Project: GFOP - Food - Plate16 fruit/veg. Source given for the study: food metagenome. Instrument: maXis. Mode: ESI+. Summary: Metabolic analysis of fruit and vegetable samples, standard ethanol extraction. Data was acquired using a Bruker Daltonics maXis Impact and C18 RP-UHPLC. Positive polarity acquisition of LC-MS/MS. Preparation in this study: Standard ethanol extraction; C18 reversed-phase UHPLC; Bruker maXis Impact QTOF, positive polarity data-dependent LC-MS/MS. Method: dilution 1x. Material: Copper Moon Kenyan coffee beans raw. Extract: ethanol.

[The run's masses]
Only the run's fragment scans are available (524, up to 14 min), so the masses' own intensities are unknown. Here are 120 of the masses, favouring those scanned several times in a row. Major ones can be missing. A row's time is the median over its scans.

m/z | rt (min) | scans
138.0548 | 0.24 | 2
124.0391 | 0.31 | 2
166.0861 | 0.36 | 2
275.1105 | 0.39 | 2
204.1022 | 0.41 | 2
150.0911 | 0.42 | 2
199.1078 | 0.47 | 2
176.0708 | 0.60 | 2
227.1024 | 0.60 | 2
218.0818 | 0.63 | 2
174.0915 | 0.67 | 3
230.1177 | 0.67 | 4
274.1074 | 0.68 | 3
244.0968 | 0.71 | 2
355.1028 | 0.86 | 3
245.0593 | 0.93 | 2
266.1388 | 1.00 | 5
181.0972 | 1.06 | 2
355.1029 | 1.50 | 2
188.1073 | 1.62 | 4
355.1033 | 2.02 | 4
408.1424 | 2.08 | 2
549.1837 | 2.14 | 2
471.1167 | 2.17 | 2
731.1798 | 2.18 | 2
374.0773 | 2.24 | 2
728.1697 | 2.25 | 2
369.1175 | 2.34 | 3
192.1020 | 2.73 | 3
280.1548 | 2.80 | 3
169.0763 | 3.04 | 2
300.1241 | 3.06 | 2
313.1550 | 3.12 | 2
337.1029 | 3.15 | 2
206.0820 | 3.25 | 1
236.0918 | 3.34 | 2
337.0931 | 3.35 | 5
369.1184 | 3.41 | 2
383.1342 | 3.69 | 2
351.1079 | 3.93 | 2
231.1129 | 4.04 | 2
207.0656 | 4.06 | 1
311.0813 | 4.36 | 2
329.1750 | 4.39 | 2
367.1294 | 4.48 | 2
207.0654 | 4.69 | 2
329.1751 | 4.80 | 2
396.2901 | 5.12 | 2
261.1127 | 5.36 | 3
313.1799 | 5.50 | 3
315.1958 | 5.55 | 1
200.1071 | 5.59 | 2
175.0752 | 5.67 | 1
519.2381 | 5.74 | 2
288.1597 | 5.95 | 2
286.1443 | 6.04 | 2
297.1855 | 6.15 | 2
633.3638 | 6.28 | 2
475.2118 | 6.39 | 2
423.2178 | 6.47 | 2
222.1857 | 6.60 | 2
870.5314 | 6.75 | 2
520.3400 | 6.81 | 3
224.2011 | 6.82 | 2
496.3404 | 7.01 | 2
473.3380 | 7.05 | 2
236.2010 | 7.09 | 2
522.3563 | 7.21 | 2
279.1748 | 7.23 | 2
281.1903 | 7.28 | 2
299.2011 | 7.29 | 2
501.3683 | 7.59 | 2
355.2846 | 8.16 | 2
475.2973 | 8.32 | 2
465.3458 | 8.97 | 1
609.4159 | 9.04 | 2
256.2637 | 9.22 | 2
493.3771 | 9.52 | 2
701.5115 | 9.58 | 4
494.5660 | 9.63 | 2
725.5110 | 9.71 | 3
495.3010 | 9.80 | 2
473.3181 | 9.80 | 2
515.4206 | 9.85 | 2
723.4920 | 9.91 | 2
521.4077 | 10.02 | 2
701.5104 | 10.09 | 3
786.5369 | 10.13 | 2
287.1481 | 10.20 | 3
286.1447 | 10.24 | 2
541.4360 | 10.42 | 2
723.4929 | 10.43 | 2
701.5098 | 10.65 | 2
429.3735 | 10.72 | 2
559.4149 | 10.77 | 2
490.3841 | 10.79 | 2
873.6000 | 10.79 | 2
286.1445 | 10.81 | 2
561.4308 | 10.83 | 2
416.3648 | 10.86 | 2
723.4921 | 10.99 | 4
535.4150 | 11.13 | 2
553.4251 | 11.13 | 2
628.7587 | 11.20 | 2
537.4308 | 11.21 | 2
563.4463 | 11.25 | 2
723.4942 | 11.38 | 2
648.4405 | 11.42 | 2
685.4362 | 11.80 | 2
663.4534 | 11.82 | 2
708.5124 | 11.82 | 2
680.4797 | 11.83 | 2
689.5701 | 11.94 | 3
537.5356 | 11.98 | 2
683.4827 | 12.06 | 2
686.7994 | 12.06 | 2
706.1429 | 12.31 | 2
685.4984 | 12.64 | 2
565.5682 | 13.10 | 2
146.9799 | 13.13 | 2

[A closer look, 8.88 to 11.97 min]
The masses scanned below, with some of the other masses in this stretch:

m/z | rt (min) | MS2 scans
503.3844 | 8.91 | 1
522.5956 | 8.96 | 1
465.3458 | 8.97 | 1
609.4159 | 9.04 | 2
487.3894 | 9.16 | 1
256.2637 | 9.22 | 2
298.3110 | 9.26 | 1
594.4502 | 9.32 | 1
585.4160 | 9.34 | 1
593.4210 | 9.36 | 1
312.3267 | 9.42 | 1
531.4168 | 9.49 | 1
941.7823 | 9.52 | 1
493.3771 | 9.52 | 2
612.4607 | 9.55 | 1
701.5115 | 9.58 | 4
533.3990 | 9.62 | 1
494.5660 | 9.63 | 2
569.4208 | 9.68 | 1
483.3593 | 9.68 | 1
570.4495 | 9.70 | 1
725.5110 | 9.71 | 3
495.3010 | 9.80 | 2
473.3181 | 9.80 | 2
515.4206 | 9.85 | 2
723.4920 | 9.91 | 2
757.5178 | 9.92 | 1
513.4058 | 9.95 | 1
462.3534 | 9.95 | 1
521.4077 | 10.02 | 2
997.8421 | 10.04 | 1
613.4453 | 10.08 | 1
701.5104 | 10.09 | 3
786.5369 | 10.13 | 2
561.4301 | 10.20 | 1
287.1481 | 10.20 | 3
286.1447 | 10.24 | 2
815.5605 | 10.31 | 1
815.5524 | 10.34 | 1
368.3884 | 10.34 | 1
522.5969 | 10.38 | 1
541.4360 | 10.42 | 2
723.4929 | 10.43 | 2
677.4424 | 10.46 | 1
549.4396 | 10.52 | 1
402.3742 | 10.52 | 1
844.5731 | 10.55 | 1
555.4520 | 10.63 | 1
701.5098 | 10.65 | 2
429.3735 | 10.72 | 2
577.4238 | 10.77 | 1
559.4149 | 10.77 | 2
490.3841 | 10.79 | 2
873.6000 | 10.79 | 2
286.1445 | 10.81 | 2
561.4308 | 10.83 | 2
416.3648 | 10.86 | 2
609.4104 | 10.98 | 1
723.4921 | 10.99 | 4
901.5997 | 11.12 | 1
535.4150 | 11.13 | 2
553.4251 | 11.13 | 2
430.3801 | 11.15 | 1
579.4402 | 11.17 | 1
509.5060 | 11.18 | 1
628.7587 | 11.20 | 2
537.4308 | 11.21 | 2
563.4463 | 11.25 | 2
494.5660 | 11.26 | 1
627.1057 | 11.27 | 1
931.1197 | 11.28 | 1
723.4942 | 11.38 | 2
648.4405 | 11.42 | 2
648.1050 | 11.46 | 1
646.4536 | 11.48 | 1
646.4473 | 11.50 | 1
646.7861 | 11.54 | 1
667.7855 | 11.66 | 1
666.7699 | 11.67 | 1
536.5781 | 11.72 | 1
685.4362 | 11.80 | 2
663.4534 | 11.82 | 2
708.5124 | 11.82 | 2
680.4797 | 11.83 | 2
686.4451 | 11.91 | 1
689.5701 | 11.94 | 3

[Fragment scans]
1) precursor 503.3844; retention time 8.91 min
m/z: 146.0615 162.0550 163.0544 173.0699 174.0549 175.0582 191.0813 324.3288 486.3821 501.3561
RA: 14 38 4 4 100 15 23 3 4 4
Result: Composition C30H51N2O4+; not identified further. Estimated probability 0.93.
Fragment ions: 191.0813 C10H11N2O2+; 174.0549 C10H8NO2+; 163.0544 C13H7+; 162.0550 C9H8NO2+

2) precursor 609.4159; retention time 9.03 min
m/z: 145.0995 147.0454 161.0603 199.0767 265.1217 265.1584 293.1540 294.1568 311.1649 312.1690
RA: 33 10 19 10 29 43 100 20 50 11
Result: Formula: undetermined. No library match.

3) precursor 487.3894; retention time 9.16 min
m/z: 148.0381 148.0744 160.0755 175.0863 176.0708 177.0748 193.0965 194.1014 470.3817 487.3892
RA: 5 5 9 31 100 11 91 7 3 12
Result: Best ion formula, uncertain: C30H51N2O3+. Estimated probability 0.60.
Fragment ions: 487.3892 C30H51N2O3+ (precursor); 193.0965 C10H13N2O2+; 176.0708 C10H10NO2+; 175.0863 C10H11N2O+; 160.0755 C10H10NO+; 148.0381 C8H6NO2+

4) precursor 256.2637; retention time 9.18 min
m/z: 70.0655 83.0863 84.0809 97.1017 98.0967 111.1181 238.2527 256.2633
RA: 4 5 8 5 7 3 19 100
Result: Likely formula C16H33NO ([M+H]+, ion C16H34NO+). Estimated probability 0.97.
Fragment ions: 256.2633 C16H34NO+ (precursor); 238.2527 C16H32N+ (H2O lost); 98.0967 C6H12N+; 97.1017 C7H13+; 84.0809 C5H10N+; 83.0863 C6H11+; 70.0655 C4H8N+

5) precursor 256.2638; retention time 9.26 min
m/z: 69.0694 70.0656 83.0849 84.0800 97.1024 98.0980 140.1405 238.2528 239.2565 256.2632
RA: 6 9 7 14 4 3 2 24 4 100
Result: Composition C16H34NO+; not identified further. Estimated probability 1.00.
Fragment ions: 256.2632 C16H34NO+ (precursor); 238.2528 C16H32N+ (H2O lost); 84.0800 C5H10N+; 83.0849 C6H11+; 70.0656 C4H8N+; 69.0694 C5H9+

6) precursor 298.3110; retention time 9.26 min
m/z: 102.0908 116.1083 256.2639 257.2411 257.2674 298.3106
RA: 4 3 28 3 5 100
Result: Likely formula C19H39NO ([M+H]+, ion C19H40NO+). Estimated probability 0.99.
Fragment ions: 298.3106 C19H40NO+ (precursor); 256.2639 C16H34NO+ (C3H6 lost); 102.0908 C5H12NO+
Structure candidates for C19H39NO [M+H]+, most likely first: Hexadecanoic acid propylamide, CCCCCCCCCCCCCCCC(=O)NCCC 15%; Palmitoylisopropylamide, CCCCCCCCCCCCCCCC(=O)NC(C)C 9%; not listed 76%

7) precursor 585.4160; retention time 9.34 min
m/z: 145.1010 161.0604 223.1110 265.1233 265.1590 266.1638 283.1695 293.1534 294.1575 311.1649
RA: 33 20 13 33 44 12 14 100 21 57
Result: Small ions: 145.1010 C11H13+. Formula: undetermined. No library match.

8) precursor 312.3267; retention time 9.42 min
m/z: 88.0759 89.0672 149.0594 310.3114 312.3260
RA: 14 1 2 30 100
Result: Composition C20H42NO+; not identified further.

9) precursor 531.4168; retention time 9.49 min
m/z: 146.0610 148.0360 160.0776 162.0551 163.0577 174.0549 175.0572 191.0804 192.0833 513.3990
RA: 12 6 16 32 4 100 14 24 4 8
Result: Likely formula C32H54N2O4 ([M+H]+, ion C32H55N2O4+). Estimated probability 0.81.
Fragment ions: 191.0804 C10H11N2O2+; 174.0549 C10H8NO2+; 162.0551 C9H8NO2+
Structure candidates for C32H54N2O4 [M+H]+, most likely first: CCCCCCCCCCCCCCCCCCCCCC(=O)NCCC1(O)C(=O)Nc2ccc(O)cc21 (in silico) 14%; not listed 86%

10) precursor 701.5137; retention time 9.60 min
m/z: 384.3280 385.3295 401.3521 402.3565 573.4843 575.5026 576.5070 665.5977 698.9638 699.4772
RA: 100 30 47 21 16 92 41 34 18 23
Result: Composition C39H74O8P+; not identified further.

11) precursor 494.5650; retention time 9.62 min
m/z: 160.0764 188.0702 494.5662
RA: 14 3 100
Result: Best ion formula, uncertain: C34H72N+. A better scan would help confirm this.

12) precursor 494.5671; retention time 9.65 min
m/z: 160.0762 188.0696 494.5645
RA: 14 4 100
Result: Composition C34H72N+; not identified further. A better scan would help confirm this.

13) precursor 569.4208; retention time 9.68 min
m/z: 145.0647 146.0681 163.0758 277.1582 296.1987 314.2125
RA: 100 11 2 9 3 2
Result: Best ion formula, uncertain: C36H57O5+. Estimated probability 0.56.
Fragment ions: 277.1582 C20H21O+; 145.0647 C10H9O+

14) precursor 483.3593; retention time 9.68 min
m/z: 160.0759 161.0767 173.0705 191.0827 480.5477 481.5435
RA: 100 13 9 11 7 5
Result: Composition C30H47N2O3+; not identified further. Estimated probability 0.93.
Fragment ions: 173.0705 C10H9N2O+; 160.0759 C10H10NO+

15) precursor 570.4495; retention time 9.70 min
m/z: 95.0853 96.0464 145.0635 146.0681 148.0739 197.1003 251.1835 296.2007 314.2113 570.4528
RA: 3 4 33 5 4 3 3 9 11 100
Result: Small ions: 95.0853 C7H11+. Formula: undetermined. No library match.

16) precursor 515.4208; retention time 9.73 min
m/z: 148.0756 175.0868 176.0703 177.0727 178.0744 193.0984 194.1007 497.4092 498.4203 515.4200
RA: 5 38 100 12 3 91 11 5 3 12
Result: Likely formula C32H54N2O3 ([M+H]+, ion C32H55N2O3+). Estimated probability 0.99.
Fragment ions: 515.4200 C32H55N2O3+ (precursor); 497.4092 C32H53N2O2+ (H2O lost); 176.0703 C10H10NO2+; 175.0868 C10H11N2O+; 148.0756 C9H10NO+
Structure candidates for C32H54N2O3 [M+H]+, most likely first: CCCCCCCCCCCCCCCCCCCCCC(=O)NCCc1c[nH]c2ccc(O)c(O)c12 (in silico) 9%; CCCCCCCCCCCCCCCCCCCCCC(=O)NCCc1c[nH]c2cc(O)c(O)cc12 (in silico) 4%; CCCCCCCCCCCCCCCCCCCCCC(=O)NCCC1C(=O)Nc2ccc(O)cc21 (in silico) 3%; CCCCCCCCCCCCCCCCCCCCCC(=O)NCCc1c[nH]c2c(O)cc(O)cc12 (in silico) 3%; not listed 81%

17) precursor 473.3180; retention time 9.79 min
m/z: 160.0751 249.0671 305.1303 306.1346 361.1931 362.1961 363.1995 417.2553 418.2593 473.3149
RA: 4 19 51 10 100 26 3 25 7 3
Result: Likely formula C29H45O3P ([M+H]+, ion C29H46O3P+). Estimated probability 0.94. Class: Benzene and substituted derivatives.
Fragment ions: 473.3149 C29H46O3P+ (precursor); 417.2553 C25H38O3P+ (C4H8 lost); 361.1931 C21H30O3P+; 305.1303 C17H22O3P+; 249.0671 C13H14O3P+
Structure candidates for C29H45O3P [M+H]+, most likely first: CC(C)(C)c1ccc(OP(C)(=O)Oc2ccc(C(C)(C)C)cc2C(C)(C)C)c(C(C)(C)C)c1 25%; bis(2,4-ditert-butylphenyl) methyl phosphite, COP(Oc1ccc(C(C)(C)C)cc1C(C)(C)C)Oc1ccc(C(C)(C)C)cc1C(C)(C)C 14%; Cc1cc(C(C)(C)C)c(OP(O)Oc2ccc(C(C)(C)C)cc2C(C)(C)C)c(C(C)(C)C)c1 11%; not listed 50%

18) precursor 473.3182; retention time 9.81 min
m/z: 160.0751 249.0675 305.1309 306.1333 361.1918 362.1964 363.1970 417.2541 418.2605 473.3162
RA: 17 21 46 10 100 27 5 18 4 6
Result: Likely formula C29H45O3P ([M+H]+, ion C29H46O3P+). Estimated probability 0.94. Class: Benzene and substituted derivatives.
Fragment ions: 473.3162 C29H46O3P+ (precursor); 417.2541 C25H38O3P+ (C4H8 lost); 361.1918 C21H30O3P+; 305.1309 C17H22O3P+; 249.0675 C13H14O3P+
Structure candidates for C29H45O3P [M+H]+, most likely first: CC(C)(C)c1ccc(OP(C)(=O)Oc2ccc(C(C)(C)C)cc2C(C)(C)C)c(C(C)(C)C)c1 25%; bis(2,4-ditert-butylphenyl) methyl phosphite, COP(Oc1ccc(C(C)(C)C)cc1C(C)(C)C)Oc1ccc(C(C)(C)C)cc1C(C)(C)C 14%; Cc1cc(C(C)(C)C)c(OP(O)Oc2ccc(C(C)(C)C)cc2C(C)(C)C)c(C(C)(C)C)c1 11%; not listed 50%

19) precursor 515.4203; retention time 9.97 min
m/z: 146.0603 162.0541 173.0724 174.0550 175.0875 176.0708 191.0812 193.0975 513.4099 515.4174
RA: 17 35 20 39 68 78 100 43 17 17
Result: Likely formula C32H54N2O3 ([M+H]+, ion C32H55N2O3+). Estimated probability 0.95. Class: Indoles and derivatives.
Fragment ions: 515.4174 C32H55N2O3+ (precursor); 193.0975 C10H13N2O2+; 191.0812 C10H11N2O2+; 176.0708 C10H10NO2+; 174.0550 C10H8NO2+; 162.0541 C9H8NO2+; 146.0603 C9H8NO+
Structure candidates for C32H54N2O3 [M+H]+, most likely first: CCCCCCCCCCCCCCCCCCCCCC(=O)NCCc1c[nH]c2ccc(O)c(O)c12 (in silico) 9%; CCCCCCCCCCCCCCCCCCCCCC(=O)NCCc1c[nH]c2cc(O)c(O)cc12 (in silico) 4%; CCCCCCCCCCCCCCCCCCCCCC(=O)NCCC1C(=O)Nc2ccc(O)cc21 (in silico) 3%; CCCCCCCCCCCCCCCCCCCCCC(=O)NCCc1c[nH]c2c(O)cc(O)cc12 (in silico) 3%; not listed 81%

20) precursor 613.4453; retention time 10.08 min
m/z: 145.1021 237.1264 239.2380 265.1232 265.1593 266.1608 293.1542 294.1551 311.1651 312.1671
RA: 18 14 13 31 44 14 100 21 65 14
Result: Likely formula C38H60O6 ([M+H]+, ion C38H61O6+). Estimated probability 0.88.
Fragment ions: 311.1651 C20H23O3+; 293.1542 C20H21O2+; 265.1593 C19H21O+; 237.1264 C17H17O+

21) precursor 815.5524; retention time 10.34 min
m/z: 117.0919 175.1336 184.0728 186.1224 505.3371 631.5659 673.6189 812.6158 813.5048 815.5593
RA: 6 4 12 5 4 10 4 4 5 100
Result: Formula: undetermined. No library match.

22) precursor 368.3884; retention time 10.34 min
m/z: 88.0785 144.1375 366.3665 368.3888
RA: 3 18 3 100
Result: Likely formula C24H49NO ([M+H]+, ion C24H50NO+). Estimated probability 0.84.
Fragment ions: 368.3888 C24H50NO+ (precursor); 144.1375 C8H18NO+
Structure candidates, most likely first: N-hexadecyloctanamide, CCCCCCCCCCCCCCCCNC(=O)CCCCCCC as [M+H]+ 11%; cethexonium, CCCCCCCCCCCCCCCC[N+](C)(C)C1CCCCC1O as [M]+ 4%; not listed 85%

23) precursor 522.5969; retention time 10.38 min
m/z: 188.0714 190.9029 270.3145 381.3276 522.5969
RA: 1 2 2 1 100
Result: Composition C36H76N+; not identified further.

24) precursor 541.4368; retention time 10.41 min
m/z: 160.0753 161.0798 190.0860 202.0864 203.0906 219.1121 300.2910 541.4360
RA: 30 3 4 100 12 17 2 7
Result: Composition C34H57N2O3+; not identified further. Estimated probability 1.00. Class: Indoles and derivatives.
Fragment ions: 541.4360 C34H57N2O3+ (precursor); 219.1121 C12H15N2O2+; 202.0864 C12H12NO2+; 160.0753 C10H10NO+

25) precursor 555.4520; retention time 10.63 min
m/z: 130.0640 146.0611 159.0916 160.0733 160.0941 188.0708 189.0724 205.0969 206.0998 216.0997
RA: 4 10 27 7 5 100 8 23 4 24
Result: [M+H]+ of C35H58N2O3; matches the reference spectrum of CCCCCCCCCCCCCCCCCCCCCCCC(=O)NC(Cc1c[nH]c2ccccc12)C(=O)O. Chain, branch and double-bond positions are not determined.
Fragment ions: 205.0969 C11H13N2O2+; 188.0708 C11H10NO2+; 159.0916 C10H11N2+; 130.0640 C9H8N+

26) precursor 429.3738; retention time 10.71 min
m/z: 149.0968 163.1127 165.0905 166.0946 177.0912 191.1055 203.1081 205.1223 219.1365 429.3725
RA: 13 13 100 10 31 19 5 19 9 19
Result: Composition C29H49O2+; not identified further. Estimated probability 0.98.
Fragment ions: 429.3725 C29H49O2+ (precursor); 219.1365 C14H19O2+; 205.1223 C13H17O2+; 191.1055 C12H15O2+; 177.0912 C11H13O2+; 165.0905 C10H13O2+
Structure candidates for C29H48O2 [M+H]+, most likely first: Cc1c(C)c2c(c(C)c1O)CCC(C)(C=CCC(C)CCCC(C)CCCC(C)C)O2 26%; not listed 74%

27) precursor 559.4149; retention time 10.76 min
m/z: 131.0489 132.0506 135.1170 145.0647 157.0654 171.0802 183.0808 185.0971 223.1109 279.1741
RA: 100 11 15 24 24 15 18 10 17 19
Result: Small ions: 135.1170 C10H15+. Formula: undetermined. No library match.

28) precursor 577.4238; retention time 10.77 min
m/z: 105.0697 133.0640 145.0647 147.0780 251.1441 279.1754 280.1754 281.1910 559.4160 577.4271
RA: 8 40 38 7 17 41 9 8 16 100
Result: Small ions: 105.0697 C8H9+. Formula: undetermined. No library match.

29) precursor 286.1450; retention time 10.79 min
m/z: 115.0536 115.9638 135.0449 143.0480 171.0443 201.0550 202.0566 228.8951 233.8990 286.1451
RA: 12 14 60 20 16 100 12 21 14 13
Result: Composition C17H20NO3+; not identified further. Estimated probability 1.00. Class: Benzodioxoles.
Fragment ions: 286.1451 C17H20NO3+ (precursor); 201.0550 C12H9O3+ (C5H11N lost); 171.0443 C11H7O2+; 143.0480 C10H7O+; 115.0536 C9H7+

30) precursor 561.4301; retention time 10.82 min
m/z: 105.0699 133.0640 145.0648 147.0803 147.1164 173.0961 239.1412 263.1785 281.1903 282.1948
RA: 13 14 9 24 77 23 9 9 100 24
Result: Small ions: 147.1164 C11H15+, 105.0699 C8H9+. Formula: undetermined. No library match.

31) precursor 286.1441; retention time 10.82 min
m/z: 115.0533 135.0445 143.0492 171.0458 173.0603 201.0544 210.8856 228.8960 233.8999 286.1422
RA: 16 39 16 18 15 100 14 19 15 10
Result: Composition C17H20NO3+; not identified further. Estimated probability 1.00.
Fragment ions: 286.1422 C17H20NO3+ (precursor); 201.0544 C12H9O3+ (C5H11N lost); 173.0603 C11H9O2+; 143.0492 C10H7O+; 135.0445 C8H7O2+; 115.0533 C9H7+

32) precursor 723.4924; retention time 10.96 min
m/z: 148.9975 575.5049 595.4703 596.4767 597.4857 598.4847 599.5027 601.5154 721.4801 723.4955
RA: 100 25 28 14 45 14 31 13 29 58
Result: Best ion formula, uncertain: C39H73NaO8P+. This ion alone may not settle the call. Estimated probability 0.65.
Fragment ions: 723.4955 C39H73NaO8P+ (precursor); 601.5154 C37H70NaO4+; 599.5027 C37H68NaO4+; 575.5049 C37H67O4+; 148.9975 C2H7NaO4P+

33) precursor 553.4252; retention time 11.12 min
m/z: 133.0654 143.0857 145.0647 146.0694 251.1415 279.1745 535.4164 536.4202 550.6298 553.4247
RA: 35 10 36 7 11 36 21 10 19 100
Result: Best ion formula, uncertain: C36H57O4+. Estimated probability 0.76.
Fragment ions: 553.4247 C36H57O4+ (precursor); 279.1745 C20H23O+; 251.1415 C18H19O+; 145.0647 C10H9O+; 143.0857 C11H11+; 133.0654 C9H9O+

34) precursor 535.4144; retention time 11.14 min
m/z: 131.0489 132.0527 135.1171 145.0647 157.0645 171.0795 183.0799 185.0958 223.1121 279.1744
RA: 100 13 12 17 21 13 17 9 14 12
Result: Best ion formula, uncertain: C36H55O3+. This ion alone may not settle the call. Estimated probability 0.72.
Fragment ions: 279.1744 C20H23O+; 223.1121 C16H15O+; 185.0958 C13H13O+; 183.0799 C13H11O+; 171.0795 C12H11O+; 157.0645 C11H9O+; 145.0647 C10H9O+; 135.1171 C10H15+; 131.0489 C9H7O+

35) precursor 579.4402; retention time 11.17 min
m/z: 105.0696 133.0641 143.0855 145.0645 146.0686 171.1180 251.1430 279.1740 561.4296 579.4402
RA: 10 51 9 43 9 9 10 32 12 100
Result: Best ion formula, uncertain: C38H59O4+. Estimated probability 0.87.
Fragment ions: 579.4402 C38H59O4+ (precursor); 561.4296 C38H57O3+ (H2O lost); 279.1740 C20H23O+; 251.1430 C18H19O+; 145.0645 C10H9O+; 143.0855 C11H11+; 133.0641 C9H9O+; 105.0696 C8H9+

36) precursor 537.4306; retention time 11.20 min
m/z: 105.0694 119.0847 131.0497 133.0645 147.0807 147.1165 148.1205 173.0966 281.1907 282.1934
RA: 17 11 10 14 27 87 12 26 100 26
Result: Small ions: 147.1165 C11H15+, 119.0847 C9H11+, 105.0694 C8H9+. Formula: undetermined. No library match.

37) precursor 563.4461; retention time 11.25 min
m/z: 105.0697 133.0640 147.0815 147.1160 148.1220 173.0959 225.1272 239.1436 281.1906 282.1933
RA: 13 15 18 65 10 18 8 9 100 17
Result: Small ions: 147.1160 C11H15+, 105.0697 C8H9+. Formula: undetermined. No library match.

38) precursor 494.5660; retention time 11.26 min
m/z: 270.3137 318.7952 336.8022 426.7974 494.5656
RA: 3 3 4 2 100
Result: Best ion formula, uncertain: C34H72N+.

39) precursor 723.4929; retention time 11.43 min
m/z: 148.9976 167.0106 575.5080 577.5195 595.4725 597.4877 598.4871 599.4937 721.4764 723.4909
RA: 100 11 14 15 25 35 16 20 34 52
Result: Best ion formula, uncertain: C41H72O8P+. A better scan would help confirm this.

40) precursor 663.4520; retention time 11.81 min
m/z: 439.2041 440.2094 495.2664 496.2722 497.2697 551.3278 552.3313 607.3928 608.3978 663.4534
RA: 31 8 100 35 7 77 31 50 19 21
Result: [M+H]+, C42H63O4P, CC(C)(C)c1ccc(OP(=O)(Oc2ccc(C(C)(C)C)cc2C(C)(C)C)Oc2ccc(C(C)(C)C)cc2C(C)(C)C)c(C(C)(C)C)c1, Tris(2,4-di-tert-butylphenyl)phosphate [level 2].
Fragment ions: 663.4534 C42H64O4P+ (precursor); 607.3928 C38H56O4P+ (C4H8 lost); 551.3278 C34H48O4P+; 495.2664 C30H40O4P+; 439.2041 C26H32O4P+

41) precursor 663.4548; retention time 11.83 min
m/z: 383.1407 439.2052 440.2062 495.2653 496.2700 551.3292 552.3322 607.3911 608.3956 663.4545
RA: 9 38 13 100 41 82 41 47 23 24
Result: Tris(2,4-di-tert-butylphenyl)phosphate, C42H63O4P, [M+H]+, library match (level 2). SMILES CC(C)(C)c1ccc(OP(=O)(Oc2ccc(C(C)(C)C)cc2C(C)(C)C)Oc2ccc(C(C)(C)C)cc2C(C)(C)C)c(C(C)(C)C)c1.
Fragment ions: 663.4545 C42H64O4P+ (precursor); 607.3911 C38H56O4P+ (C4H8 lost); 551.3292 C34H48O4P+; 495.2653 C30H40O4P+; 383.1407 C22H24O4P+

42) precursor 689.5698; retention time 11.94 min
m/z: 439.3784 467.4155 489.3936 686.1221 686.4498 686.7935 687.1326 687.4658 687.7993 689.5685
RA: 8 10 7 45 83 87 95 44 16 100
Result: Best ion formula, uncertain: C41H78NaO6+. Some main peaks are unassigned, so the spectrum may be mixed.

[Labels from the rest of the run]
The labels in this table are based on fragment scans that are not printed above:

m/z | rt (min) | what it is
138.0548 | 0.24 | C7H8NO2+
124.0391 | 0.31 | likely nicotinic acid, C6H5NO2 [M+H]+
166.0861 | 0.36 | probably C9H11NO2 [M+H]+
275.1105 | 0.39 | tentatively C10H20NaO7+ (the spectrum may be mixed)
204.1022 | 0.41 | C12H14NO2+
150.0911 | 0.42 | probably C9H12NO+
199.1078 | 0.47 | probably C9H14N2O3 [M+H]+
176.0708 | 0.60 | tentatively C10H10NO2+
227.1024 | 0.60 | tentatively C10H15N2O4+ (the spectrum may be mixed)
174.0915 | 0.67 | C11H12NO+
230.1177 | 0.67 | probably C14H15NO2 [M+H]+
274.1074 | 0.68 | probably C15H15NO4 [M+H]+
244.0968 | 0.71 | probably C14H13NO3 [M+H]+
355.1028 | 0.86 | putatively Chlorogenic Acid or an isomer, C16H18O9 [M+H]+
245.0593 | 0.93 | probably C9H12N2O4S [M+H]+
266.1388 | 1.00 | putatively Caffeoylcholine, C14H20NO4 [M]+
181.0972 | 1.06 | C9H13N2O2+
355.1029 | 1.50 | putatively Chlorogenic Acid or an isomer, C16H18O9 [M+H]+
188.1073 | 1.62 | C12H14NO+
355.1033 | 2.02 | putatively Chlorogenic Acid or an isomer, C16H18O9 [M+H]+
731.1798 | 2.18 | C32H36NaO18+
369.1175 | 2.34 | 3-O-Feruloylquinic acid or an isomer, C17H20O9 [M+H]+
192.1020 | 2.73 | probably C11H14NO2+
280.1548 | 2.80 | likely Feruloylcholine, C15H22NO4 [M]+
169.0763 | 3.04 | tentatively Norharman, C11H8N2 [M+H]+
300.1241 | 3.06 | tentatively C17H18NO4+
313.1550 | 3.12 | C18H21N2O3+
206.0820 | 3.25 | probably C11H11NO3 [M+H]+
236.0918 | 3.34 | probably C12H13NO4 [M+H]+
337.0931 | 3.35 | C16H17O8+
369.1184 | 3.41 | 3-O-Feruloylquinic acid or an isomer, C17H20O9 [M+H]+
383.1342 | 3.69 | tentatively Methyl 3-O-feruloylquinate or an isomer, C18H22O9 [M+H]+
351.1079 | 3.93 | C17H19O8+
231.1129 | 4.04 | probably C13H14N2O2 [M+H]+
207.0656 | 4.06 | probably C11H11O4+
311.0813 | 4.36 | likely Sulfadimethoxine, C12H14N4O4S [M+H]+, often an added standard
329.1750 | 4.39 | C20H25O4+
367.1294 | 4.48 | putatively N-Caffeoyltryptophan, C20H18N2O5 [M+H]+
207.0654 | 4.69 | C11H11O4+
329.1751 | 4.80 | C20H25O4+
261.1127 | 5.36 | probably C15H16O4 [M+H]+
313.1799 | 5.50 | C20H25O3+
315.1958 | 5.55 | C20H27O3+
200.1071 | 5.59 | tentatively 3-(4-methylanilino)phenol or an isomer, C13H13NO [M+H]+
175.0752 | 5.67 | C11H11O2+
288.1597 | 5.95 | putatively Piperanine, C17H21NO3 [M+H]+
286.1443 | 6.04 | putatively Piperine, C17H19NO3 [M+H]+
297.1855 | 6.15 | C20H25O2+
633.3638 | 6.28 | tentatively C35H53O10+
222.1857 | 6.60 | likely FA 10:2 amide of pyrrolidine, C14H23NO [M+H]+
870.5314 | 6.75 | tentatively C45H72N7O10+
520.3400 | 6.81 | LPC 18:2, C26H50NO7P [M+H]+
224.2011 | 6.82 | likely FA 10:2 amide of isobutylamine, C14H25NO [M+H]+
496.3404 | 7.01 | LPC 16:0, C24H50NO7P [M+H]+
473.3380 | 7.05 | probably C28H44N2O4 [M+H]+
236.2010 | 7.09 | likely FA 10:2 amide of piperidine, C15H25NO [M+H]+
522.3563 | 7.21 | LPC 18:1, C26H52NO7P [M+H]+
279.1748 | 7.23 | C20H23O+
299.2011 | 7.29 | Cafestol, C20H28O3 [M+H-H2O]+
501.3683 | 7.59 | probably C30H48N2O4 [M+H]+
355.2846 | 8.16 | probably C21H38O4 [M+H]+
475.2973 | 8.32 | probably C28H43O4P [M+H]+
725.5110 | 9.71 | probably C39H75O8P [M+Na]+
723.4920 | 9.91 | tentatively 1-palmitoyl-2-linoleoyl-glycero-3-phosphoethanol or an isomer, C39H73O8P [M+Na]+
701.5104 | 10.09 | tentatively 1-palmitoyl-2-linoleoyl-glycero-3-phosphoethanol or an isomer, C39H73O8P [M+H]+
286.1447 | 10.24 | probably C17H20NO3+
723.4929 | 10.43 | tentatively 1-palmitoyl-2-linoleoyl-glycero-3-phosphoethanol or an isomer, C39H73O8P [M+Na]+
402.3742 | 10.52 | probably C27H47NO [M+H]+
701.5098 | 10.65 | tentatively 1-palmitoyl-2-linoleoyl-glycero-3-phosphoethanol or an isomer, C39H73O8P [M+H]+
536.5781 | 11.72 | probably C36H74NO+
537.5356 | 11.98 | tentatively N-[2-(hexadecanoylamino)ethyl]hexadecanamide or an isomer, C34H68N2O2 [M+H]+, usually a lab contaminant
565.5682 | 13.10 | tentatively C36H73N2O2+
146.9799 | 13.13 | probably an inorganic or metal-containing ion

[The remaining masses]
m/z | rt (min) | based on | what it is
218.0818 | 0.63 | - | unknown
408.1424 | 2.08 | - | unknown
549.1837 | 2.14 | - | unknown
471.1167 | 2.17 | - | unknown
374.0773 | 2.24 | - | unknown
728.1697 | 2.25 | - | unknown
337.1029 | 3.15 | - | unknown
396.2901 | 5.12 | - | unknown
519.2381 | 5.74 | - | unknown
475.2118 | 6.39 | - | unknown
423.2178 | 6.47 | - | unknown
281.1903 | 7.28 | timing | probably [M+H-2H2O]+ of the molecule that gives 299.2011 (Cafestol)
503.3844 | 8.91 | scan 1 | C30H51N2O4+
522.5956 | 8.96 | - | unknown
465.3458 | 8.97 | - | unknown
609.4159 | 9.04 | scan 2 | unknown
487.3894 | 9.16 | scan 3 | tentatively C30H51N2O3+
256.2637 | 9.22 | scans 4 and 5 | probably C16H33NO [M+H]+
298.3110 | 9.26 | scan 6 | probably C19H39NO [M+H]+
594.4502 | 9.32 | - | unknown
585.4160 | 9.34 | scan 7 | unknown
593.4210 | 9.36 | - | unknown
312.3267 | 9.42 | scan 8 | probably C20H42NO+
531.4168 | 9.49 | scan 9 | probably C32H54N2O4 [M+H]+
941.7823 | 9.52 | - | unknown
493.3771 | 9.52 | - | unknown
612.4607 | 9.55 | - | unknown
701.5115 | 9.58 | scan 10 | probably C39H74O8P+
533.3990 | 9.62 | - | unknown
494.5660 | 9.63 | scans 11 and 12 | tentatively C34H72N+
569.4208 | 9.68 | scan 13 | tentatively C36H57O5+
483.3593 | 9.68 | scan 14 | C30H47N2O3+
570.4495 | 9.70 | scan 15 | unknown
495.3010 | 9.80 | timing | probably [M+Na]+ of the molecule that gives 473.3181 (C29H45O3P)
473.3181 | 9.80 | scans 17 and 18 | probably C29H45O3P [M+H]+
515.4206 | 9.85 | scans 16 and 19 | probably C32H54N2O3 [M+H]+
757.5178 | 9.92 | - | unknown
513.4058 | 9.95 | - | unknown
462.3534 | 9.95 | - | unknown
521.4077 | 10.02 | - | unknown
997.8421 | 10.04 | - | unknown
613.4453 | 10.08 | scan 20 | probably C38H60O6 [M+H]+
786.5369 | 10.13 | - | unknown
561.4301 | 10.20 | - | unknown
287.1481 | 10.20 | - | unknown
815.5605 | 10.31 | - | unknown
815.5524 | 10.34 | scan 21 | unknown
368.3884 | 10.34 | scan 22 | probably C24H49NO [M+H]+
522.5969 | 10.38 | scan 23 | probably C36H76N+
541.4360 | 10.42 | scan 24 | C34H57N2O3+
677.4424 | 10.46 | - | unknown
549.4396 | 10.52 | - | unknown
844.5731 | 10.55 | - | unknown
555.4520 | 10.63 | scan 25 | putatively CCCCCCCCCCCCCCCCCCCCCCCC(=O)NC(Cc1c[nH]c2ccccc12)C(=O)O or an isomer, C35H58N2O3 [M+H]+
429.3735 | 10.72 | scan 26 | C29H49O2+
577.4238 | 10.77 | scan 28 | unknown
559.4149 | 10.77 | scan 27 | unknown
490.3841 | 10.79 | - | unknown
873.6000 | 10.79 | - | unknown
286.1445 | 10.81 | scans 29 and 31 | C17H20NO3+
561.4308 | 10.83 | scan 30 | unknown
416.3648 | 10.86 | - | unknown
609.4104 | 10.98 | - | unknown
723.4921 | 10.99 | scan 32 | tentatively C39H73NaO8P+
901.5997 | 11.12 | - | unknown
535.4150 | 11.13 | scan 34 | tentatively C36H55O3+
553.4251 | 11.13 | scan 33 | tentatively C36H57O4+
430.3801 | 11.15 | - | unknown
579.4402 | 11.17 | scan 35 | tentatively C38H59O4+
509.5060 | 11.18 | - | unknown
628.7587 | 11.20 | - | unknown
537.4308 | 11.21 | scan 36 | unknown
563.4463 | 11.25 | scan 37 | unknown
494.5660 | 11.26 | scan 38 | tentatively C34H72N+
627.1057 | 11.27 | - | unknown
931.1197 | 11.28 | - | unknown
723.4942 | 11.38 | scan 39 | tentatively C41H72O8P+
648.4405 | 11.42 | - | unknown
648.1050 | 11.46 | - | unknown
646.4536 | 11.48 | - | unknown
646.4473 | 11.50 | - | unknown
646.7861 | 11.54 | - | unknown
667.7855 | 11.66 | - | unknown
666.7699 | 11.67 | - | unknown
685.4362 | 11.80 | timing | probably [M+Na]+ of the molecule that gives 663.4534 (putatively Tris(2,4-di-tert-butylphenyl)phosphate), usually a lab contaminant
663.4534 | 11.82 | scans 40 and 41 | putatively Tris(2,4-di-tert-butylphenyl)phosphate, C42H63O4P [M+H]+, usually a lab contaminant
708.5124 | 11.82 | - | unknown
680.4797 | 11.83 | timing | probably [M+NH4]+ of the molecule that gives 663.4534 (putatively Tris(2,4-di-tert-butylphenyl)phosphate), usually a lab contaminant
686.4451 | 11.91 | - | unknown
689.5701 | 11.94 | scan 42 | tentatively C41H78NaO6+ (the spectrum may be mixed)
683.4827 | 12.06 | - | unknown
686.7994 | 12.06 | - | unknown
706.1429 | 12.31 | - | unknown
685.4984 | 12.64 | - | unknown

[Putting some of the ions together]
- At 7.29 min, 2 masses probably come from one molecule, Cafestol (C20H28O3): 299.2011 [M+H-H2O]+ and 281.1903 [M+H-2H2O]+.
- At 9.80 min, 2 masses probably come from one molecule, C29H45O3P: 473.3181 [M+H]+ and 495.3010 [M+Na]+.
- At 11.82 min, 3 masses probably come from one molecule, putatively Tris(2,4-di-tert-butylphenyl)phosphate (C42H63O4P), usually a lab contaminant: 663.4534 [M+H]+, 685.4362 [M+Na]+ and 680.4797 [M+NH4]+.